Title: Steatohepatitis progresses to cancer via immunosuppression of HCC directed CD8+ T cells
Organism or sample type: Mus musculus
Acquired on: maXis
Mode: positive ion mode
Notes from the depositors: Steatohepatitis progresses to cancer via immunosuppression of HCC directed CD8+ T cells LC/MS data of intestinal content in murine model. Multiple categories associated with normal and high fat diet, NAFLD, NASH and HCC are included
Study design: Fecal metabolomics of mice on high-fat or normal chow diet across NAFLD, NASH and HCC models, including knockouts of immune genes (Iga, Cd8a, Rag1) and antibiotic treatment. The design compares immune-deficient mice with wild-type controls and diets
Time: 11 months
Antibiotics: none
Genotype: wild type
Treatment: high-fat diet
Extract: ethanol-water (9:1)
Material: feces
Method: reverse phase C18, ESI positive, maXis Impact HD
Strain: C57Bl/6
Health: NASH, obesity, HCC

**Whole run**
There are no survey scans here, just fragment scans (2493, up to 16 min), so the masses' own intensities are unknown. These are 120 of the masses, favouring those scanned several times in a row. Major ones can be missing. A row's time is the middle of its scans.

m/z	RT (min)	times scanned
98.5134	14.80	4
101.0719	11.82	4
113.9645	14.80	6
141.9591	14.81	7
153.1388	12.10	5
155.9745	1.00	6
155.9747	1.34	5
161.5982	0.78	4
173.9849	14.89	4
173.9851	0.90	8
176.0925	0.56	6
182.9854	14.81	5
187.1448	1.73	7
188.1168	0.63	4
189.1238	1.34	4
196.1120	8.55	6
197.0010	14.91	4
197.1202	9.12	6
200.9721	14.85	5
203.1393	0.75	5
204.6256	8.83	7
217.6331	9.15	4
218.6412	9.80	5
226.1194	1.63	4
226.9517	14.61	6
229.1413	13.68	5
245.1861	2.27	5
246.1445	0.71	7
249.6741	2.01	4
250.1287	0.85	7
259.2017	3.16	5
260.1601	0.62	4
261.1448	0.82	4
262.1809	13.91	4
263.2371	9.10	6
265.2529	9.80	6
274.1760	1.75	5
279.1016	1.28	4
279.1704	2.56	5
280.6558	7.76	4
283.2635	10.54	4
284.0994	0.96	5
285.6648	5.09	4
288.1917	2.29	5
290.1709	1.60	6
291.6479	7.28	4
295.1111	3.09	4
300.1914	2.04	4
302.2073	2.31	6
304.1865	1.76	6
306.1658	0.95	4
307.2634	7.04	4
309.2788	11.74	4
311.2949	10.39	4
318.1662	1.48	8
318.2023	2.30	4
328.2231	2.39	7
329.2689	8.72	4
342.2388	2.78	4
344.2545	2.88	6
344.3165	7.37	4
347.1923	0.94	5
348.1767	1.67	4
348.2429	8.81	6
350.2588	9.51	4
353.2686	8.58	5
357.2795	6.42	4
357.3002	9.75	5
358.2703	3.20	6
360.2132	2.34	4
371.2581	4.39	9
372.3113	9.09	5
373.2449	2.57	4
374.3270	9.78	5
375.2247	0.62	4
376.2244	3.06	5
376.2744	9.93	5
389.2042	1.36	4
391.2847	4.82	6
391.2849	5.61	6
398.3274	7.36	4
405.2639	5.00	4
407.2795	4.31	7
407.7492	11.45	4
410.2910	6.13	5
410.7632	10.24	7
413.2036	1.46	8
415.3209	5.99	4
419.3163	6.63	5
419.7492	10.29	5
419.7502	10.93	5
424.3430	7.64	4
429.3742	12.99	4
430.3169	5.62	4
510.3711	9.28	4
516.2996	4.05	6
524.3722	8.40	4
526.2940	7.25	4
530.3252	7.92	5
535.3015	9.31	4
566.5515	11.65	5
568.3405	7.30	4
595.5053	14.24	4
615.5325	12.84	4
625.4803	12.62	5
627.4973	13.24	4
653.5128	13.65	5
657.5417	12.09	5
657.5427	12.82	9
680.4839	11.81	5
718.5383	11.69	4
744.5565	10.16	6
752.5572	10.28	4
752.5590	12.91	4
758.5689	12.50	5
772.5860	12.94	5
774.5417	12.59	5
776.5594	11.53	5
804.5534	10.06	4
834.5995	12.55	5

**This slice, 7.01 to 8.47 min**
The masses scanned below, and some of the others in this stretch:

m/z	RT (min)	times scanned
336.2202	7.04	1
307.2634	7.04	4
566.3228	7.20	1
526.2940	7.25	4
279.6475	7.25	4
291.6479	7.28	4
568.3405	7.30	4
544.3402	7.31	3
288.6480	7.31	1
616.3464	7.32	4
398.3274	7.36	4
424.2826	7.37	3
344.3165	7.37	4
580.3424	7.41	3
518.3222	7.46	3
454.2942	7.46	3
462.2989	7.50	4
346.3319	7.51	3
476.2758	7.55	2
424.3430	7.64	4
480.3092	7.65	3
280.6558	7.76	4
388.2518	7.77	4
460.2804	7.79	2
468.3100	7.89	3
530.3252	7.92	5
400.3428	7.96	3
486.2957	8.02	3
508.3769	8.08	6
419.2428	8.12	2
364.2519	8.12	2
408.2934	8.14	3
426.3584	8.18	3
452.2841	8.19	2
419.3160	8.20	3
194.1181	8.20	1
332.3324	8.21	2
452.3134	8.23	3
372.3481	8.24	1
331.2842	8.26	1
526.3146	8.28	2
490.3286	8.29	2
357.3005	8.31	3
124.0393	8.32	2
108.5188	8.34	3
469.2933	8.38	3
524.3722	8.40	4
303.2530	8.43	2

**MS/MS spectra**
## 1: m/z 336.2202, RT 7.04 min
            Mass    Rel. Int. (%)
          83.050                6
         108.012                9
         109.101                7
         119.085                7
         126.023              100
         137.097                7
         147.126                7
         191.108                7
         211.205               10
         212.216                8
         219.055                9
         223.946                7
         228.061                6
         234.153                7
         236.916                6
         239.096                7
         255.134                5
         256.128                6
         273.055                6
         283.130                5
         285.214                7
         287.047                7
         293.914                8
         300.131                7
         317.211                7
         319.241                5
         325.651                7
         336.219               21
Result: Ion C16H34NO4S+, likely [M+H]+ of C16H33NO4S; structure open.
Fragment ions: 83.050 = C5H7O+ | 108.012 = C2H6NO2S+ | 109.101 = C8H13+ | 126.023 = C2H8NO3S+ | 137.097 = C9H13O+ | 234.153 = C11H24NO2S+ loss of C5H10O2 | 336.219 = precursor
Possible structures for C16H33NO4S [M+H]+ (probability): N-tetradecanoyl-taurine, CCCCCCCCCCCCCC(=O)NCCS(=O)(=O)O 0.43 | not listed 0.57

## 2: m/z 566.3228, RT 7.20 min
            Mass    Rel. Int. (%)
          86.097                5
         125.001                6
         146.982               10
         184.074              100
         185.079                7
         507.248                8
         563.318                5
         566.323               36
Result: Composition C28H50NNaO7P+; not identified further. Likely class: Glycerophospholipids.
Fragment ions: 86.097 = C5H12N+ | 146.982 = C2H5NaO4P+ | 566.323 = precursor

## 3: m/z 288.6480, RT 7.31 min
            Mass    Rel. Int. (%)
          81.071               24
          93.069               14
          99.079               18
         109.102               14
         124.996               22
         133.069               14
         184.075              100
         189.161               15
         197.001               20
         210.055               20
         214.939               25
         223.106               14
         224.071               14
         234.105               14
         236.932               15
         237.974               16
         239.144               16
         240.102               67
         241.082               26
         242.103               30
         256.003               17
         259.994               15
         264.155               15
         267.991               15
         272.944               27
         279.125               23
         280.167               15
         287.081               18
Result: Small ions: 81.071 C6H9+.

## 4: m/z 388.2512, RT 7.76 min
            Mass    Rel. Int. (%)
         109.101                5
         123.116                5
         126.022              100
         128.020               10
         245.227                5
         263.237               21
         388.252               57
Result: FA 18:2 amide of taurine, C20H37NO4S, [M+H]+ (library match). The chain is known only by its carbons and double bonds.
Fragment ions: 126.022 = C2H8NO3S+ | 245.227 = C18H29+ | 263.237 = C18H31O+ loss of C2H7NO3S | 388.252 = precursor

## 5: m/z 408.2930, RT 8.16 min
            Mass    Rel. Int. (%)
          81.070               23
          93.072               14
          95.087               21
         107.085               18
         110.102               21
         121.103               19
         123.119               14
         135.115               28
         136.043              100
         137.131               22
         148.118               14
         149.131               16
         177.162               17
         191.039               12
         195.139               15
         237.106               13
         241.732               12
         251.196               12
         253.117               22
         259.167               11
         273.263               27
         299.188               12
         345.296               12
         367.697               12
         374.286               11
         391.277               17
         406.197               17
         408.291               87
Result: Small ions: 95.087 C7H11+, 81.070 C6H9+.

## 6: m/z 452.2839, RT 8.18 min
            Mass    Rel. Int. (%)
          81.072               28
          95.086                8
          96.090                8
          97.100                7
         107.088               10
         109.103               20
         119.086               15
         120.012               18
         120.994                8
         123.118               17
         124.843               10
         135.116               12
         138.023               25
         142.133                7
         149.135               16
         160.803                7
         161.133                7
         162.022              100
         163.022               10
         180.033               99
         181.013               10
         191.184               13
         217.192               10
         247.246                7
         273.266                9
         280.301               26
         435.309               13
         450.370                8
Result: Ion formula probably C25H42NO4S+. This scan alone may not settle the call.
Fragment ions: 95.086 = C7H11+ | 119.086 = C9H11+ | 120.012 = C3H6NO2S+ | 123.118 = C9H15+ | 135.116 = C10H15+ | 138.023 = C3H8NO3S+ | 161.133 = C12H17+ | 162.022 = C5H8NO3S+ | 163.022 = C9H7OS+ | 180.033 = C5H10NO4S+ | 280.301 = C19H38N+ loss of C6H4O4S
Possible structures for C25H41NO4S [M+H]+ (probability): CC(=O)NC(CS(=O)CC=C(C)CCC=C(C)CCC=C(C)CCC=C(C)C)C(=O)O 0.23 | not listed 0.77

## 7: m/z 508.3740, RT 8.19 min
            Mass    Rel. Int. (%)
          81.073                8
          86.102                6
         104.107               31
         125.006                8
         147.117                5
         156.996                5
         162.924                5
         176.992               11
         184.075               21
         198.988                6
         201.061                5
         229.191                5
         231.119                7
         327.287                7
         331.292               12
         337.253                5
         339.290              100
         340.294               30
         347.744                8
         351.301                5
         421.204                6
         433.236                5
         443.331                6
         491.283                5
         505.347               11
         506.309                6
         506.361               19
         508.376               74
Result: Small ions: 147.117 C11H15+, 104.107 C5H14NO+.

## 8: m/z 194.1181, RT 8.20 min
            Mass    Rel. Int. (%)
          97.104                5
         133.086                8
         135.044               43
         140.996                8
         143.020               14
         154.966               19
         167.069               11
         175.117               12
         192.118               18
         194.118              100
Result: Ion formula probably C11H16NO2+.

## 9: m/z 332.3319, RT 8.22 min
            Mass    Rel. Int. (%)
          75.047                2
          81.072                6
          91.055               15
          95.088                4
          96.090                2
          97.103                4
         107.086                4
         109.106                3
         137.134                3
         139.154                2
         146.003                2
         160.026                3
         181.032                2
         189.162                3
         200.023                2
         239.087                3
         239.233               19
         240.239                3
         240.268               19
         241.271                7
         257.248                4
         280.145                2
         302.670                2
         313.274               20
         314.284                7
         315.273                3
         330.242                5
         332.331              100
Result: Ion formula probably C23H42N+.

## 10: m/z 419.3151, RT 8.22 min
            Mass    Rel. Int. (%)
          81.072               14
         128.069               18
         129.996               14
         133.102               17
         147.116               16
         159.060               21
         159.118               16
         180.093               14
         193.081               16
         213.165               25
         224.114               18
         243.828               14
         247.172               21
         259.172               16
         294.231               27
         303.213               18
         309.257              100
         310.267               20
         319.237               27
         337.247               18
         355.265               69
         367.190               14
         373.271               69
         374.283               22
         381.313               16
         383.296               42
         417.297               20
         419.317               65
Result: Composition C26H43O4+; not identified further. This scan alone may not settle the call.

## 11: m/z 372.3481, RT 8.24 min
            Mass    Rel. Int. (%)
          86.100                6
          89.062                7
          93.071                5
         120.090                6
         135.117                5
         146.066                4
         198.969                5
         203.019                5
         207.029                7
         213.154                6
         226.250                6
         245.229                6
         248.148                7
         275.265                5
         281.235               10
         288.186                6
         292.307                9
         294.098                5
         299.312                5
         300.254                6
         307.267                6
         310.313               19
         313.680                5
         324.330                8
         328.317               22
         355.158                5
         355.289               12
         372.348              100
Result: Ion formula probably C22H46NO3+.

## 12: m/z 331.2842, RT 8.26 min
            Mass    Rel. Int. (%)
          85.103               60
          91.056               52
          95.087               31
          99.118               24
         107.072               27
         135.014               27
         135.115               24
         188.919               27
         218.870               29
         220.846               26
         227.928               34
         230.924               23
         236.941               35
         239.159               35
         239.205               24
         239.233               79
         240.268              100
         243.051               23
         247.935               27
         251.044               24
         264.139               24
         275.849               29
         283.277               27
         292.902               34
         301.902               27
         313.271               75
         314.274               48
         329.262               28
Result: Composition C19H39O4+; not identified further. This scan alone may not settle the call. Much of the strong signal is not assigned to this ion.

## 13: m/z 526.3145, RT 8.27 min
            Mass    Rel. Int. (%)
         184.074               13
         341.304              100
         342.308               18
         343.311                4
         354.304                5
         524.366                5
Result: Composition C24H49NO9P+; not identified further. This scan alone may not settle the call.

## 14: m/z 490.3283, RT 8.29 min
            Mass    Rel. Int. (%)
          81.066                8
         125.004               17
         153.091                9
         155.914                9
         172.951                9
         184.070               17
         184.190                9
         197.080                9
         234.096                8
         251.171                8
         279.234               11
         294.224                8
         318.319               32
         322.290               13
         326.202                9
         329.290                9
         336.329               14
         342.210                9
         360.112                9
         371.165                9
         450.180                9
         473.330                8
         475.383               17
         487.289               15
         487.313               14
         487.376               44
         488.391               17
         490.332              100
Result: Ion formula probably C25H49NO6P+. This scan alone may not settle the call.

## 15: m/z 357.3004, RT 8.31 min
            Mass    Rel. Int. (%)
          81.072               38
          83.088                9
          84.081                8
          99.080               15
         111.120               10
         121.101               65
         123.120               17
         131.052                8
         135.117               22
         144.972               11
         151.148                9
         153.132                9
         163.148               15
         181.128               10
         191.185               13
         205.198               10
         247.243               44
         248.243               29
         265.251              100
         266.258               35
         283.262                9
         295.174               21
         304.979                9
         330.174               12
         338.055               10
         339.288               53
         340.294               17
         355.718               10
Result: Composition C21H41O4+; not identified further.

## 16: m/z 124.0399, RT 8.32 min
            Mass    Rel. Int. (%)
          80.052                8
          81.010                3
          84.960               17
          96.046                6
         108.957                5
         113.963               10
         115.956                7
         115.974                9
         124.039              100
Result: Composition C6H6NO2+; not identified further. This scan alone may not settle the call.

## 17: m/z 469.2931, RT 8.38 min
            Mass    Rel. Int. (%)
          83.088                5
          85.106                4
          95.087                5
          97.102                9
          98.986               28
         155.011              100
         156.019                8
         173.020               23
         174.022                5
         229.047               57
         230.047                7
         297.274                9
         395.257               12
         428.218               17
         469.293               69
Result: Tentatively the lipid LPG O-16:1 (C22H45O8P, [M+H]+). This scan alone may not settle the call.
Fragment ions: 97.102 = C7H13+ | 155.011 = C3H8O5P+ | 229.047 = C6H14O7P+ | 395.257 = C19H40O6P+ loss of C3H6O2 | 469.293 = precursor

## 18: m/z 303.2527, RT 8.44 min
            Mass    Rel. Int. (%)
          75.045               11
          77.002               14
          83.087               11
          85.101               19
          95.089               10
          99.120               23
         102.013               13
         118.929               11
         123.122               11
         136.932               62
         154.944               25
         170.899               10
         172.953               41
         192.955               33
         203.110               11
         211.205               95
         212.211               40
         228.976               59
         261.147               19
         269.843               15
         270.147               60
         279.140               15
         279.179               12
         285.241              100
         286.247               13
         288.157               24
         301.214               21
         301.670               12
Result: Ion formula probably C17H35O4+. Much of the strong signal is not assigned to this ion.

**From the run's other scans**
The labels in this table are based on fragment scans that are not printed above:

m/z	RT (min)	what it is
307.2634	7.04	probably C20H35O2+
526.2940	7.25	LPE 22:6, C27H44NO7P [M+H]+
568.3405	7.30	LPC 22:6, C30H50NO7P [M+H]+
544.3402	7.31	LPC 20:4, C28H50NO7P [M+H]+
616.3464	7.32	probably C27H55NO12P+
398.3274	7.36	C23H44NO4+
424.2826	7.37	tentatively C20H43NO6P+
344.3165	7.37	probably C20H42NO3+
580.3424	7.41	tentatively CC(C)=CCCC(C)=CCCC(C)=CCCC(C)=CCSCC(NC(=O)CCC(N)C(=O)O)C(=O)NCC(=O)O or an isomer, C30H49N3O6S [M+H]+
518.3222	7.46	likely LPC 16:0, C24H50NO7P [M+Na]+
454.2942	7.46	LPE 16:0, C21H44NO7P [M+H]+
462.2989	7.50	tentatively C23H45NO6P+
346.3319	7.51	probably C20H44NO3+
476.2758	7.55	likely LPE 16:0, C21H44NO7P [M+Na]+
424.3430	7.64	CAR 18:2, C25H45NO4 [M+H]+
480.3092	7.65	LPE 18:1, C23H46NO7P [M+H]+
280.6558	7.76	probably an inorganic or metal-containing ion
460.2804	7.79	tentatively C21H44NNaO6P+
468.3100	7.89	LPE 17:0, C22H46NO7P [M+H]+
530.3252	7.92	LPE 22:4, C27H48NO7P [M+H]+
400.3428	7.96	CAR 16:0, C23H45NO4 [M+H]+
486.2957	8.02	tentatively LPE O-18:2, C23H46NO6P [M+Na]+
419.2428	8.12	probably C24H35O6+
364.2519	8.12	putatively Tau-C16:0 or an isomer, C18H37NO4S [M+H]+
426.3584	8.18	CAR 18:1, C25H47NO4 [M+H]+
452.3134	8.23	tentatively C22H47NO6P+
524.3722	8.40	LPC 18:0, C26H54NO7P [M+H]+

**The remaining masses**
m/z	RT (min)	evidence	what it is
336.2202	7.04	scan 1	probably C16H33NO4S [M+H]+
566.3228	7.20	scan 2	C28H50NNaO7P+
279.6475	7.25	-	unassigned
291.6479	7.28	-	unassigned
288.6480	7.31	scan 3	unassigned
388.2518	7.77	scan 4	putatively FA 18:2 amide of taurine, C20H37NO4S [M+H]+
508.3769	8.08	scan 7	unassigned
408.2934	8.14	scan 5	unassigned
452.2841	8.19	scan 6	tentatively C25H42NO4S+
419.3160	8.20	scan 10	probably C26H43O4+
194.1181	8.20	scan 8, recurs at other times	tentatively C11H16NO2+ (perhaps background, or a peak's tail)
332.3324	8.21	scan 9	tentatively C23H42N+
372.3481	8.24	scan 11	tentatively C22H46NO3+
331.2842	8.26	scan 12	probably C19H39O4+ (the spectrum may be mixed)
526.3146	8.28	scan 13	probably C24H49NO9P+
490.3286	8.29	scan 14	tentatively C25H49NO6P+
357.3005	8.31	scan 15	probably C21H41O4+
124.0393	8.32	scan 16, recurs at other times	probably C6H6NO2+ (perhaps background, or a peak's tail)
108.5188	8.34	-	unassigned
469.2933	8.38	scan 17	tentatively LPG O-16:1, C22H45O8P [M+H]+
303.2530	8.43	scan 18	tentatively C17H35O4+ (the spectrum may be mixed)